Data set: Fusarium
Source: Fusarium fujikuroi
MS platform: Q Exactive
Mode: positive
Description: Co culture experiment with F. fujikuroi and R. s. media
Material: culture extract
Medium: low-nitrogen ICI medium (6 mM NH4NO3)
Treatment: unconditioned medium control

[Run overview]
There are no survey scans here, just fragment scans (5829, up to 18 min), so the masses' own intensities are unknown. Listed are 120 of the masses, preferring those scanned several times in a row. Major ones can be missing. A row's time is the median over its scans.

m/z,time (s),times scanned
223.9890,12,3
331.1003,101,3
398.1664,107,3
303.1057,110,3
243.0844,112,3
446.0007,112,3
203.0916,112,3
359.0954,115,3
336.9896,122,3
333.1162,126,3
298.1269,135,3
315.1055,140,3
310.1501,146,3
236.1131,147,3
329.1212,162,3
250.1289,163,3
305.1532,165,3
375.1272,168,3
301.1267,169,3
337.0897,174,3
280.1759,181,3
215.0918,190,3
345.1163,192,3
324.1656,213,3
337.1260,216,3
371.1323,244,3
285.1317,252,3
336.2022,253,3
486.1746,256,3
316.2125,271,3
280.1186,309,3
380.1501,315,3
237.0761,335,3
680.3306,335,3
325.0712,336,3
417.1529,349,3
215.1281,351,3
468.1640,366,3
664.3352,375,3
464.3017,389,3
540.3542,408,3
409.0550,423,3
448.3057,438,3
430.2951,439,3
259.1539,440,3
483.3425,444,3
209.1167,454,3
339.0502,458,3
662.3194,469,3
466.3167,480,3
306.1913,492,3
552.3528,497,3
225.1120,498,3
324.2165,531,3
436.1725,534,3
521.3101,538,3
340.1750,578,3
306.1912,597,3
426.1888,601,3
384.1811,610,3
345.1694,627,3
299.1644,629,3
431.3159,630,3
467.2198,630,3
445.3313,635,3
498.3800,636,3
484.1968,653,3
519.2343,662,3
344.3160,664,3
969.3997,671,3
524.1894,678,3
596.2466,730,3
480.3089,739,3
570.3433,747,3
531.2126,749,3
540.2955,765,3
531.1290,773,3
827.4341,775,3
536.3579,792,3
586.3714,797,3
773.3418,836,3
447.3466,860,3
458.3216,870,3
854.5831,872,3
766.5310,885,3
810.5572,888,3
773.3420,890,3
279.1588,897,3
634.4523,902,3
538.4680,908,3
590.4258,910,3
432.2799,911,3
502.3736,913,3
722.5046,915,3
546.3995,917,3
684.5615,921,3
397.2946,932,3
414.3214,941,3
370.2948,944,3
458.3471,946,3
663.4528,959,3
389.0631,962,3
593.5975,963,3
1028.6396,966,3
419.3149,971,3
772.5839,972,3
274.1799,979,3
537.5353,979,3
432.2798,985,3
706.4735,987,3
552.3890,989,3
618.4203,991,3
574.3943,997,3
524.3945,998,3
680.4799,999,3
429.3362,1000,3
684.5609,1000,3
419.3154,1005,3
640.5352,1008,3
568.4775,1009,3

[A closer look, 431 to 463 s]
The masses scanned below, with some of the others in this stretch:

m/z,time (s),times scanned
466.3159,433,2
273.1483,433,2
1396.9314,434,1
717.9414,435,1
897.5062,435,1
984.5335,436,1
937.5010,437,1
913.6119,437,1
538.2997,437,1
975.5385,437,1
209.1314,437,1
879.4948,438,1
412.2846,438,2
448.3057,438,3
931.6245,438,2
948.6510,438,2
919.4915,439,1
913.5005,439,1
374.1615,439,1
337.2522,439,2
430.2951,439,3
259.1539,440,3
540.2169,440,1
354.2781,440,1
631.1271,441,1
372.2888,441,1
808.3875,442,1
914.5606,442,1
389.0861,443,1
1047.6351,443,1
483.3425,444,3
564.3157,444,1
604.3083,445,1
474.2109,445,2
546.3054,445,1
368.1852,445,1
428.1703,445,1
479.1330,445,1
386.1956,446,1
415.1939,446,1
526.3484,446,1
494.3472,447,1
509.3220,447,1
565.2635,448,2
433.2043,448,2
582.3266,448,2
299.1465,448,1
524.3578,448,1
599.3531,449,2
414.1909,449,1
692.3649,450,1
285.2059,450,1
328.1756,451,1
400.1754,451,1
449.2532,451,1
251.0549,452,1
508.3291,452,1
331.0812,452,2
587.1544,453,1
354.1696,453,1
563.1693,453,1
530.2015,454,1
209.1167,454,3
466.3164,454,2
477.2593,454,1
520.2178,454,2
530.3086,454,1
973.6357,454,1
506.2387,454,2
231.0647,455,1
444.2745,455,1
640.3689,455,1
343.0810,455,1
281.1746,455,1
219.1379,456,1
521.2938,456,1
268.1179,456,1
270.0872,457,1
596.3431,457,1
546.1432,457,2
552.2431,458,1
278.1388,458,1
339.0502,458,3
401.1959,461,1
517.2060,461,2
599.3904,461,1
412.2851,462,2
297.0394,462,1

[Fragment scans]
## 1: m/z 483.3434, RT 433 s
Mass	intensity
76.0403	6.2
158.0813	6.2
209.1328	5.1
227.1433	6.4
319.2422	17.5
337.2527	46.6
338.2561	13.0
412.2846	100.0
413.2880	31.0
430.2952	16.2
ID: Likely glycocholic acid, CC(CCC(=O)NCC(=O)O)C1CCC2C3C(O)CC4CC(O)CCC4(C)C3CC(O)C12C (C26H43NO6, [M+NH4]+). Class: Steroids and steroid derivatives.
Peak assignments: 430.2952: C26H40NO4+ loss of 2 H2O + NH3; 412.2846: C26H38NO3+; 337.2527: C24H33O+; 319.2422: C24H31+; 227.1433: C16H19O+; 209.1328: C16H17+; 158.0813: C7H12NO3+ (*C(C)CCC(=O)NCC(=O)O); 76.0403: C2H6NO2+
Ranked candidates for C26H43NO6 [M+NH4]+: glycocholic acid, CC(CCC(=O)NCC(=O)O)C1CCC2C3C(O)CC4CC(O)CCC4(C)C3CC(O)C12C, p=0.70; glycohyocholic acid, CC(CCC(=O)NCC(=O)O)C1CCC2C3C(O)C(O)C4CC(O)CCC4(C)C3CCC12C, p=0.06; CC(CCC(=O)NCC(=O)O)C1CCC2C3(O)CCC4CC(O)CCC4(C)C3CC(O)C12C, p=0.03; other, p=0.21

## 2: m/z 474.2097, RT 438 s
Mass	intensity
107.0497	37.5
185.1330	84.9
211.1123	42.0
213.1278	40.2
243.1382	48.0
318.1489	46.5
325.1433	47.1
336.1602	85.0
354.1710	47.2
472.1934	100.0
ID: Fragments with one fitting formula: 107.0497 C7H7O+. Ranked ion formulas (unconfirmed): C23H33NNaO8+, score 0.21.

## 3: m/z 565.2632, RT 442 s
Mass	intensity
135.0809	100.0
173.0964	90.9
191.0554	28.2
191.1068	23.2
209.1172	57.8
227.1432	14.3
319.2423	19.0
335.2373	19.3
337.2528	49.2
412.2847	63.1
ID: Likely formula C29H40O11 ([M+H]+, ion C29H41O11+). Class: Benzene and substituted derivatives.
Peak assignments: 337.2528: C24H33O+; 335.2373: C24H31O+; 319.2423: C24H31+; 227.1432: C16H19O+; 209.1172: C12H17O3+; 191.1068: C12H15O2+; 191.0554: C7H11O6+; 173.0964: C12H13O+; 135.0809: C9H11O+

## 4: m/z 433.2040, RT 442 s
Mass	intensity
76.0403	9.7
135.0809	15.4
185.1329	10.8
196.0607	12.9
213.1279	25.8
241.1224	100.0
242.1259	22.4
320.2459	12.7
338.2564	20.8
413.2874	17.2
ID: Fragments with one fitting formula: 135.0809 C9H11O+, 76.0403 C2H6NO2+.

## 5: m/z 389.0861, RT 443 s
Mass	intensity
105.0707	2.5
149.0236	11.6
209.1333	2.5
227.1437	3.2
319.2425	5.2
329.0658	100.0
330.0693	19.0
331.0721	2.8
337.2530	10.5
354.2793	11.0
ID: Losses from the precursor: C2H4O2 to 329.0658. Ranked ion formulas (unconfirmed): C20H16ClF2N2O2+, score 0.15.

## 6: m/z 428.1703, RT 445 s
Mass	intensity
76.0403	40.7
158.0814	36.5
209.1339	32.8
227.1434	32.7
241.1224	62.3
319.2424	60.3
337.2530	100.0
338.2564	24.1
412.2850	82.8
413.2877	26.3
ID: Fragments with one fitting formula: 76.0403 C2H6NO2+.

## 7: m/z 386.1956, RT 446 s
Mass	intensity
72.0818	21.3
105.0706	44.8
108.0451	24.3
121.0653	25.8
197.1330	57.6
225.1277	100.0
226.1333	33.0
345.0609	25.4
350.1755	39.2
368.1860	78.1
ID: The ion is C22H28NO5+.
Peak assignments: 368.1860: C22H26NO4+ loss of H2O; 350.1755: C22H24NO3+ loss of 2 H2O; 225.1277: C16H17O+; 197.1330: C15H17+; 121.0653: C8H9O+; 108.0451: C6H6NO+; 105.0706: C8H9+; 72.0818: C4H10N+

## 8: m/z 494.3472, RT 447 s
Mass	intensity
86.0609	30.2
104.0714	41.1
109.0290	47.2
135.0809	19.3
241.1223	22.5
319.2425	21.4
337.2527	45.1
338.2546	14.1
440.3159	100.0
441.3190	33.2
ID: Likely formula C28H47NO6 ([M+H]+, ion C28H48NO6+). Class: Steroids and steroid derivatives.
Peak assignments: 440.3159: C28H42NO3+ loss of 3 H2O; 241.1223: C16H17O2+; 135.0809: C9H11O+; 109.0290: C6H5O2+; 104.0714: C4H10NO2+; 86.0609: C4H8NO+

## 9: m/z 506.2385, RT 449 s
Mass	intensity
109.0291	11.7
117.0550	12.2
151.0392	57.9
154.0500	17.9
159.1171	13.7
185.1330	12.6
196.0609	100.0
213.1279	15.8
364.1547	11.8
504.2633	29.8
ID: Likely formula C26H35NO9 ([M+H]+, ion C26H36NO9+).
Peak assignments: 213.1279: C15H17O+; 196.0609: C9H10NO4+; 185.1330: C14H17+; 159.1171: C12H15+; 154.0500: C7H8NO3+; 151.0392: C8H7O3+; 117.0550: C5H9O3+; 109.0291: C6H5O2+

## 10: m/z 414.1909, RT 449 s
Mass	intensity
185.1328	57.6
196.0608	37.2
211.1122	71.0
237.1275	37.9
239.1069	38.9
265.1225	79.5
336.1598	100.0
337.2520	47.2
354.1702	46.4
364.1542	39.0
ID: Likely formula C23H27NO6 ([M+H]+, ion C23H28NO6+).
Peak assignments: 364.1542: C22H22NO4+; 354.1702: C21H24NO4+ loss of C2H4O2; 336.1598: C21H22NO3+ loss of C2H6O3; 265.1225: C18H17O2+; 239.1069: C16H15O2+; 237.1275: C17H17O+; 211.1122: C15H15O+; 196.0608: C9H10NO4+; 185.1328: C14H17+

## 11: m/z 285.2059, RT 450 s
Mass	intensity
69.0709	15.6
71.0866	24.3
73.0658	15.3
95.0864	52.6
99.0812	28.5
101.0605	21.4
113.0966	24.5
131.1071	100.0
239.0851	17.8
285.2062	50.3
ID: The ion is C16H29O4+.
Peak assignments: 285.2062: C16H29O4+ (precursor); 131.1071: C7H15O2+; 113.0966: C7H13O+; 101.0605: C5H9O2+; 99.0812: C6H11O+; 95.0864: C7H11+; 73.0658: C4H9O+; 71.0866: C5H11+; 69.0709: C5H9+
Ranked candidates for C8H14O2 [2M+H]+: Octane-2,3-dione, CCCCCC(=O)C(C)=O, p=0.12; other, p=0.88

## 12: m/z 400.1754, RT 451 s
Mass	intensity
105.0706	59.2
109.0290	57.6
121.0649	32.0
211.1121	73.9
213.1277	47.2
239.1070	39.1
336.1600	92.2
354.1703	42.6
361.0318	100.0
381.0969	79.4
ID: Likely formula C22H25NO6 ([M+H]+, ion C22H26NO6+).
Peak assignments: 354.1703: C21H24NO4+ loss of CH2O2; 336.1600: C21H22NO3+ loss of CH2O2 + H2O; 239.1070: C16H15O2+; 213.1277: C15H17O+; 211.1121: C15H15O+; 121.0649: C8H9O+; 109.0290: C6H5O2+; 105.0706: C8H9+

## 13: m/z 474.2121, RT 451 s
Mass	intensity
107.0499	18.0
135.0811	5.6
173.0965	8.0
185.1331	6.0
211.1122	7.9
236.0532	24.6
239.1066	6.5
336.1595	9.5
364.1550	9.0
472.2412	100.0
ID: The ion is C25H32NO8+. A better scan would help confirm this. Some main peaks are unassigned, so the spectrum may be mixed.

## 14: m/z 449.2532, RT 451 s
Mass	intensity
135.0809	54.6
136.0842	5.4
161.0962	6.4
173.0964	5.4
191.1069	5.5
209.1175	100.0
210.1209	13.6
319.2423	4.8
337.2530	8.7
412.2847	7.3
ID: Likely formula C25H36O7 ([M+H]+, ion C25H37O7+). Class: Benzene and substituted derivatives.
Peak assignments: 337.2530: C24H33O+; 319.2423: C24H31+; 209.1175: C12H17O3+; 191.1069: C12H15O2+; 173.0964: C12H13O+; 161.0962: C11H13O+; 135.0809: C9H11O+
Ranked candidates for C25H36O7 [M+H]+: CC(C)(c1ccc(OCC(O)CO)cc1)c1ccc(OCC(O)COCCCCO)cc1 (in silico), p=0.11; other, p=0.89

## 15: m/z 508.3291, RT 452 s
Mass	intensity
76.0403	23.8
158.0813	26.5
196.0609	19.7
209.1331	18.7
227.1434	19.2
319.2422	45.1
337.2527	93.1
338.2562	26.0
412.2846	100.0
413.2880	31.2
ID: Likely formula C28H45NO7 ([M+H]+, ion C28H46NO7+). Class: Steroids and steroid derivatives.
Peak assignments: 412.2846: C26H38NO3+; 227.1434: C16H19O+; 209.1331: C16H17+; 196.0609: C9H10NO4+; 158.0813: C7H12NO3+; 76.0403: C2H6NO2+

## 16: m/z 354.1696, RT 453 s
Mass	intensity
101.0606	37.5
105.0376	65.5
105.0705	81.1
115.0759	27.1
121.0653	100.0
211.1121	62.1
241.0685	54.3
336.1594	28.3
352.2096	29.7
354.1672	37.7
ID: The ion is C21H24NO4+.
Peak assignments: 354.1672: C21H24NO4+ (precursor); 336.1594: C21H22NO3+ loss of H2O; 211.1121: C15H15O+; 121.0653: C8H9O+; 115.0759: C6H11O2+; 105.0705: C8H9+; 101.0606: C5H9O2+

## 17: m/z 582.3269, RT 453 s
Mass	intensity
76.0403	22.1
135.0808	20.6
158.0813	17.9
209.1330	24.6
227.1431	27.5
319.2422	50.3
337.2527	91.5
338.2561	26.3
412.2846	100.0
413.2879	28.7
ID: Fragments with one fitting formula: 135.0808 C9H11O+, 76.0403 C2H6NO2+.

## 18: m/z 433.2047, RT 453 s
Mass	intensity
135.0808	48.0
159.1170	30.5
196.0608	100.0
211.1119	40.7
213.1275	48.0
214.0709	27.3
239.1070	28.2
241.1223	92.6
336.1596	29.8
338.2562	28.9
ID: Fragments with one fitting formula: 159.1170 C12H15+, 135.0808 C9H11O+.

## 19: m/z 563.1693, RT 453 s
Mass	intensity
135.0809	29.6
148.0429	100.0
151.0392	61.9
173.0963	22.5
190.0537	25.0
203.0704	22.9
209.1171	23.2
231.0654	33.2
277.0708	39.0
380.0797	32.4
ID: Fragments with one fitting formula: 135.0809 C9H11O+. Ranked ion formulas (unconfirmed): C26H31N2O10S+, score 0.34.

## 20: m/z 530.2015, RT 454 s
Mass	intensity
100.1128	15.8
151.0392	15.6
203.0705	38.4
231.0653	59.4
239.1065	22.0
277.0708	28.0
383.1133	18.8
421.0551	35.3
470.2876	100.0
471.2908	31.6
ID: Tentative composition C27H32NO10+.
Peak assignments: 383.1133: C21H19O7+; 277.0708: C14H13O6+; 239.1065: C16H15O2+; 231.0653: C13H11O4+; 203.0705: C12H11O3+; 151.0392: C8H7O3+; 100.1128: C6H14N+
Ranked candidates for C27H31NO10 [M+H]+: Discontinued, see D194505, COc1cccc2c1C(=O)c1c(O)c3c(c(O)c1C2=O)CC(O)(C(C)O)CC3OC1CC(N)C(O)C(C)O1, p=0.46; other, p=0.54

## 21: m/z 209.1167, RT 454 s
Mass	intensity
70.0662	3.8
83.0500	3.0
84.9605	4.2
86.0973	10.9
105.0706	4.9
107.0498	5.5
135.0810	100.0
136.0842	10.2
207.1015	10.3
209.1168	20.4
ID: Fragments with one fitting formula: 135.0810 C9H11O+, 107.0498 C7H7O+, 86.0973 C5H12N+.

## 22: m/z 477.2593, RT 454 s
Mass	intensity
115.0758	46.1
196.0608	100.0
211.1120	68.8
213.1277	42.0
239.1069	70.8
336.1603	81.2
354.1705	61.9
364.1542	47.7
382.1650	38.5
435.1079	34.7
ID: Fragments with one fitting formula: 115.0758 C6H11O2+.

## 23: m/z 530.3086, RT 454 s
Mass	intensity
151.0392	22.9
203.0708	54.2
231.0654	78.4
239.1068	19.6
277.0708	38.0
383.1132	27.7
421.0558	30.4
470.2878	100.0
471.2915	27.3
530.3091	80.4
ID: Likely formula C28H45NO7 ([M+Na]+, ion C28H45NNaO7+). Class: Steroids and steroid derivatives.
Peak assignments: 530.3091: C28H45NNaO7+ (precursor); 470.2878: C26H41NNaO5+ loss of C2H4O2; 277.0708: C14H13O6+; 239.1068: C16H15O2+; 231.0654: C13H11O4+; 203.0708: C12H11O3+; 151.0392: C8H7O3+

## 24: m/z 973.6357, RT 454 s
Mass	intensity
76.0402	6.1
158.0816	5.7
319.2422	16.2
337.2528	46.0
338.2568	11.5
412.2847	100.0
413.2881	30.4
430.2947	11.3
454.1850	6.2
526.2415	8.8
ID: Fragments with one fitting formula: 158.0816 C7H12NO3+, 76.0402 C2H6NO2+.

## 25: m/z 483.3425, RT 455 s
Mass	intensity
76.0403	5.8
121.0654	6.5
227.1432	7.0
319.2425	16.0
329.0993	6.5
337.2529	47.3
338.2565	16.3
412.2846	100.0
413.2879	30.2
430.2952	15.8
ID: [M+NH4]+ of C26H43NO6; best candidate, uncertain: glycocholic acid, CC(CCC(=O)NCC(=O)O)C1CCC2C3C(O)CC4CC(O)CCC4(C)C3CC(O)C12C. Class: Steroids and steroid derivatives.
Peak assignments: 430.2952: C26H40NO4+ loss of 2 H2O + NH3; 412.2846: C26H38NO3+; 337.2529: C24H33O+; 319.2425: C24H31+; 227.1432: C16H19O+; 121.0654: C8H9O+; 76.0403: C2H6NO2+
Ranked candidates for C26H43NO6 [M+NH4]+: glycocholic acid, CC(CCC(=O)NCC(=O)O)C1CCC2C3C(O)CC4CC(O)CCC4(C)C3CC(O)C12C, p=0.67; CC(CCC(=O)NCC(=O)O)C1CCC2C3(O)CCC4CC(O)CCC4(C)C3CC(O)C12C, p=0.04; glycohyocholic acid, CC(CCC(=O)NCC(=O)O)C1CCC2C3C(O)C(O)C4CC(O)CCC4(C)C3CCC12C, p=0.03; other, p=0.26

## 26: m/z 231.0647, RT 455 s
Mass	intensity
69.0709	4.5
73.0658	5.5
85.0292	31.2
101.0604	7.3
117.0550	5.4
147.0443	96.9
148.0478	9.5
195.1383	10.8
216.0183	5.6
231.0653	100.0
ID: Tentative composition C13H11O4+.
Peak assignments: 231.0653: C13H11O4+ (precursor); 147.0443: C9H7O2+ loss of C4H4O2; 85.0292: C4H5O2+

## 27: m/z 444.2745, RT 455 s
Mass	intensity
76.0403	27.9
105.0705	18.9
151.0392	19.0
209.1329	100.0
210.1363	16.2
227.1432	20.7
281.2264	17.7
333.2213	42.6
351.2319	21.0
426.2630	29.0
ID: Tentative composition C26H38NO5+. Class: Steroids and steroid derivatives.
Peak assignments: 351.2319: C24H31O2+ loss of C2H7NO3; 333.2213: C24H29O+; 281.2264: C21H29+; 227.1432: C16H19O+; 209.1329: C16H17+; 151.0392: C8H7O3+; 105.0705: C8H9+; 76.0403: C2H6NO2+

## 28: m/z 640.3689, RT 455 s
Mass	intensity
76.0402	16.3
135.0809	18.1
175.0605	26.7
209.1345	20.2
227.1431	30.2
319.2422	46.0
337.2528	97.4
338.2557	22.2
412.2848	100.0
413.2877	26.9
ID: Likely formula C33H53NO11 ([M+H]+, ion C33H54NO11+).
Peak assignments: 412.2848: C26H38NO3+; 337.2528: C24H33O+; 319.2422: C24H31+; 227.1431: C16H19O+; 175.0605: C7H11O5+; 135.0809: C9H11O+; 76.0402: C2H6NO2+

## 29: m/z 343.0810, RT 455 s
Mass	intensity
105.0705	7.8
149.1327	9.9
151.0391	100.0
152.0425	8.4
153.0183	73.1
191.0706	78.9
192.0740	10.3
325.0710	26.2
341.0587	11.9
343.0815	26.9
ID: Likely formula C18H14O7 ([M+H]+, ion C18H15O7+).
Peak assignments: 343.0815: C18H15O7+ (precursor); 325.0710: C18H13O6+ loss of H2O; 191.0706: C11H11O3+; 153.0183: C7H5O4+; 151.0391: C8H7O3+; 105.0705: C8H9+

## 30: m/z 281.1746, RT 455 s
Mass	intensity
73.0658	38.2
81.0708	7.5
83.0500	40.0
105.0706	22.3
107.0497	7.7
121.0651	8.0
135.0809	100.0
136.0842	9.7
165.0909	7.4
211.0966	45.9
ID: Likely formula C16H24O4 ([M+H]+, ion C16H25O4+).
Peak assignments: 211.0966: C11H15O4+ loss of C5H10; 165.0909: C10H13O2+; 135.0809: C9H11O+; 121.0651: C8H9O+; 107.0497: C7H7O+; 105.0706: C8H9+; 83.0500: C5H7O+; 81.0708: C6H9+; 73.0658: C4H9O+

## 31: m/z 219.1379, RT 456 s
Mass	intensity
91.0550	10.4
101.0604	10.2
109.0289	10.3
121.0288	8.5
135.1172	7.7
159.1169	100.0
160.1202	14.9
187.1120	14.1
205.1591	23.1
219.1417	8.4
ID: The ion is C14H19O2+.
Peak assignments: 187.1120: C13H15O+ loss of CH4O; 159.1169: C12H15+ loss of C2H4O2; 135.1172: C10H15+ loss of C4H4O2; 121.0288: C7H5O2+ loss of C7H14; 109.0289: C6H5O2+; 101.0604: C5H9O2+; 91.0550: C7H7+

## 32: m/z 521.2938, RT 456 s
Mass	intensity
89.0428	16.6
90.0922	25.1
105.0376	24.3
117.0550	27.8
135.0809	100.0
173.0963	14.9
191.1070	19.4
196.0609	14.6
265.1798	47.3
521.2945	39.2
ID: Fragments with one fitting formula: 135.0809 C9H11O+, 117.0550 C5H9O3+, 90.0922 C4H12NO+.

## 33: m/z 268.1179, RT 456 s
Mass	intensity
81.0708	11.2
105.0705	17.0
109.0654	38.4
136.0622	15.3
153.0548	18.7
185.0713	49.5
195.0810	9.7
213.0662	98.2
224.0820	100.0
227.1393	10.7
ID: Tentative composition C13H18NO5+. A better scan would help confirm this. Some main peaks are unassigned, so the spectrum may be mixed.

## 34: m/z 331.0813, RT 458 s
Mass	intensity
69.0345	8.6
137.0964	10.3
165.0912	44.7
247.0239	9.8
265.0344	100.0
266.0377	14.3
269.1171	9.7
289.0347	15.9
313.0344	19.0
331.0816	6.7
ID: Tentative composition C17H15O7+. A better scan would help confirm this.
Peak assignments: 331.0816: C17H15O7+ (precursor); 289.0347: C14H9O7+ loss of C3H6; 265.0344: C12H9O7+ loss of C5H6; 247.0239: C12H7O6+ loss of C5H8O; 69.0345: C4H5O+

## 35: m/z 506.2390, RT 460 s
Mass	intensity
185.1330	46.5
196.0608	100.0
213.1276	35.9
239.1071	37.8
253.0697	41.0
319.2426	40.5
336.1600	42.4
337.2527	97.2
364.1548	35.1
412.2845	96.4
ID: Likely formula C26H35NO9 ([M+H]+, ion C26H36NO9+).
Peak assignments: 337.2527: C24H33O+; 319.2426: C24H31+; 239.1071: C16H15O2+; 213.1276: C15H17O+; 196.0608: C9H10NO4+; 185.1330: C14H17+

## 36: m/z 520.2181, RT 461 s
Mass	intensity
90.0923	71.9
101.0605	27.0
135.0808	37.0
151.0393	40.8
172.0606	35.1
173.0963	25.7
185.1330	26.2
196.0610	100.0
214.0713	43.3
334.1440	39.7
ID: Likely formula C26H33NO10 ([M+H]+, ion C26H34NO10+).
Peak assignments: 214.0713: C9H12NO5+; 196.0610: C9H10NO4+; 185.1330: C14H17+; 173.0963: C12H13O+; 172.0606: C7H10NO4+; 151.0393: C8H7O3+; 135.0808: C9H11O+; 101.0605: C5H9O2+; 90.0923: C4H12NO+

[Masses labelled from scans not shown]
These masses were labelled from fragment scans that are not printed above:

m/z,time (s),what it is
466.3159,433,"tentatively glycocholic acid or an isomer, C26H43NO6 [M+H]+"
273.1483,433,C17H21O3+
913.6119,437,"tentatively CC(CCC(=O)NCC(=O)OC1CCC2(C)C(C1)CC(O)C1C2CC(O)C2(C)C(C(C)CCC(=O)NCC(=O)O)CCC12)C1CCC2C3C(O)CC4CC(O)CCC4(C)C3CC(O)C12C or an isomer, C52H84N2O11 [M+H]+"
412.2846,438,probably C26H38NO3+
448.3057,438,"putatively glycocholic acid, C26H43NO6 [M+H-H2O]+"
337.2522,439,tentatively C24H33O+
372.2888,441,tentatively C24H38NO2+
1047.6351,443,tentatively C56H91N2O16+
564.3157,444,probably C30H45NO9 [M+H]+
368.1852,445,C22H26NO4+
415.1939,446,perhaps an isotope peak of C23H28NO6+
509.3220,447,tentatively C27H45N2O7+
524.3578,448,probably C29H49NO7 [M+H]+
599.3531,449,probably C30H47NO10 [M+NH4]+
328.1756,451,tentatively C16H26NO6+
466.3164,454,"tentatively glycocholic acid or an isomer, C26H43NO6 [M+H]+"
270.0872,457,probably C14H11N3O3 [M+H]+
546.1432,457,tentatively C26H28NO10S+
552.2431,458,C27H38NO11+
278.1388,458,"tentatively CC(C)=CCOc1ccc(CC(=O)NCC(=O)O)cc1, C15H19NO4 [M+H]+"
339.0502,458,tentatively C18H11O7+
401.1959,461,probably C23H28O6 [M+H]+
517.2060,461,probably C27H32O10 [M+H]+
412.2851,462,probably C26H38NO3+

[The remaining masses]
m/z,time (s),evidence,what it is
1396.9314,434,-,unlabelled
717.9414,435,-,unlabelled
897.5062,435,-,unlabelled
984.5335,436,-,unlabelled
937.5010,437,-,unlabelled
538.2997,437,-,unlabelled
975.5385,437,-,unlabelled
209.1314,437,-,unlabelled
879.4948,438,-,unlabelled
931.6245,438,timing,probably [2M+H]+ of the molecule that gives 448.3057 (putatively glycocholic acid)
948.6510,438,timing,probably [2M+NH4]+ of the molecule that gives 448.3057 (putatively glycocholic acid)
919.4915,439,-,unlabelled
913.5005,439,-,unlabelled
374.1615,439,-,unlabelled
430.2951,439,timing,probably [M+H-2H2O]+ of the molecule that gives 483.3425 (likely glycocholic acid)
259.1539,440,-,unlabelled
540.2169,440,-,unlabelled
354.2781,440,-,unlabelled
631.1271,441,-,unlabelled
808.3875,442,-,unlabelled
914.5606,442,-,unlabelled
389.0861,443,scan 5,unlabelled
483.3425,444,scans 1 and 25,"likely glycocholic acid, C26H43NO6 [M+NH4]+"
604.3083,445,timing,probably [M+Na]+ of the molecule that gives 599.3531 (C30H47NO10)
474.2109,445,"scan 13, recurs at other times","probably C25H32NO8+ (the spectrum may be mixed) (perhaps background, or a peak's tail)"
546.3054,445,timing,probably [M+H-2H2O]+ of the molecule that gives 599.3531 (C30H47NO10)
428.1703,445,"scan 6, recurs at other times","unlabelled (perhaps background, or a peak's tail)"
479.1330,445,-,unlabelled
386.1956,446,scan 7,C22H28NO5+
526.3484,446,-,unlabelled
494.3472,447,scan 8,probably C28H47NO6 [M+H]+
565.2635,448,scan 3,probably C29H40O11 [M+H]+
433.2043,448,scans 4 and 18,unlabelled
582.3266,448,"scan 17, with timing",probably [M+H]+ of the molecule that gives 599.3531 (C30H47NO10)
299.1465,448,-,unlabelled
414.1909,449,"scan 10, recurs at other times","probably C23H27NO6 [M+H]+ (perhaps background, or a peak's tail)"
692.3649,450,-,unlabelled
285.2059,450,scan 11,C16H29O4+
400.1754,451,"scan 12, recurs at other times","probably C22H25NO6 [M+H]+ (perhaps background, or a peak's tail)"
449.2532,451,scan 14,probably C25H36O7 [M+H]+
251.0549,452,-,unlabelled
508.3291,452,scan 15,probably C28H45NO7 [M+H]+
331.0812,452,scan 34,tentatively C17H15O7+
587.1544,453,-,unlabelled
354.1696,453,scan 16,C21H24NO4+
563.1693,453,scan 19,unlabelled
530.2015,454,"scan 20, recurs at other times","tentatively C27H32NO10+ (perhaps background, or a peak's tail)"
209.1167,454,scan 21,unlabelled
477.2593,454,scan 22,unlabelled
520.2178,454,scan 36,probably C26H33NO10 [M+H]+
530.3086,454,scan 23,probably C28H45NO7 [M+Na]+
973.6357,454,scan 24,unlabelled
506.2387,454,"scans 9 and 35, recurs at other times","probably C26H35NO9 [M+H]+ (perhaps background, or a peak's tail)"
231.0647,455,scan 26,tentatively C13H11O4+
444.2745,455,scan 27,tentatively C26H38NO5+
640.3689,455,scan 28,probably C33H53NO11 [M+H]+
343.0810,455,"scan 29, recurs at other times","probably C18H14O7 [M+H]+ (perhaps background, or a peak's tail)"
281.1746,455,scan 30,probably C16H24O4 [M+H]+
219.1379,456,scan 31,C14H19O2+
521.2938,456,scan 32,unlabelled
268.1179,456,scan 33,tentatively C13H18NO5+ (the spectrum may be mixed)
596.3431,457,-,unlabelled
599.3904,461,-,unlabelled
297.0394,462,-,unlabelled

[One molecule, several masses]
- At 438 s, 3 masses probably come from one molecule, putatively glycocholic acid (C26H43NO6): 448.3057 [M+H-H2O]+, 931.6245 [2M+H]+ and 948.6510 [2M+NH4]+.
- At 444 s, 2 masses probably come from one molecule, likely glycocholic acid (C26H43NO6): 483.3425 [M+NH4]+ and 430.2951 [M+H-2H2O]+.
- At 449 s, 4 masses probably come from one molecule, C30H47NO10: 599.3531 [M+NH4]+, 582.3266 [M+H]+, 604.3083 [M+Na]+ and 546.3054 [M+H-2H2O]+.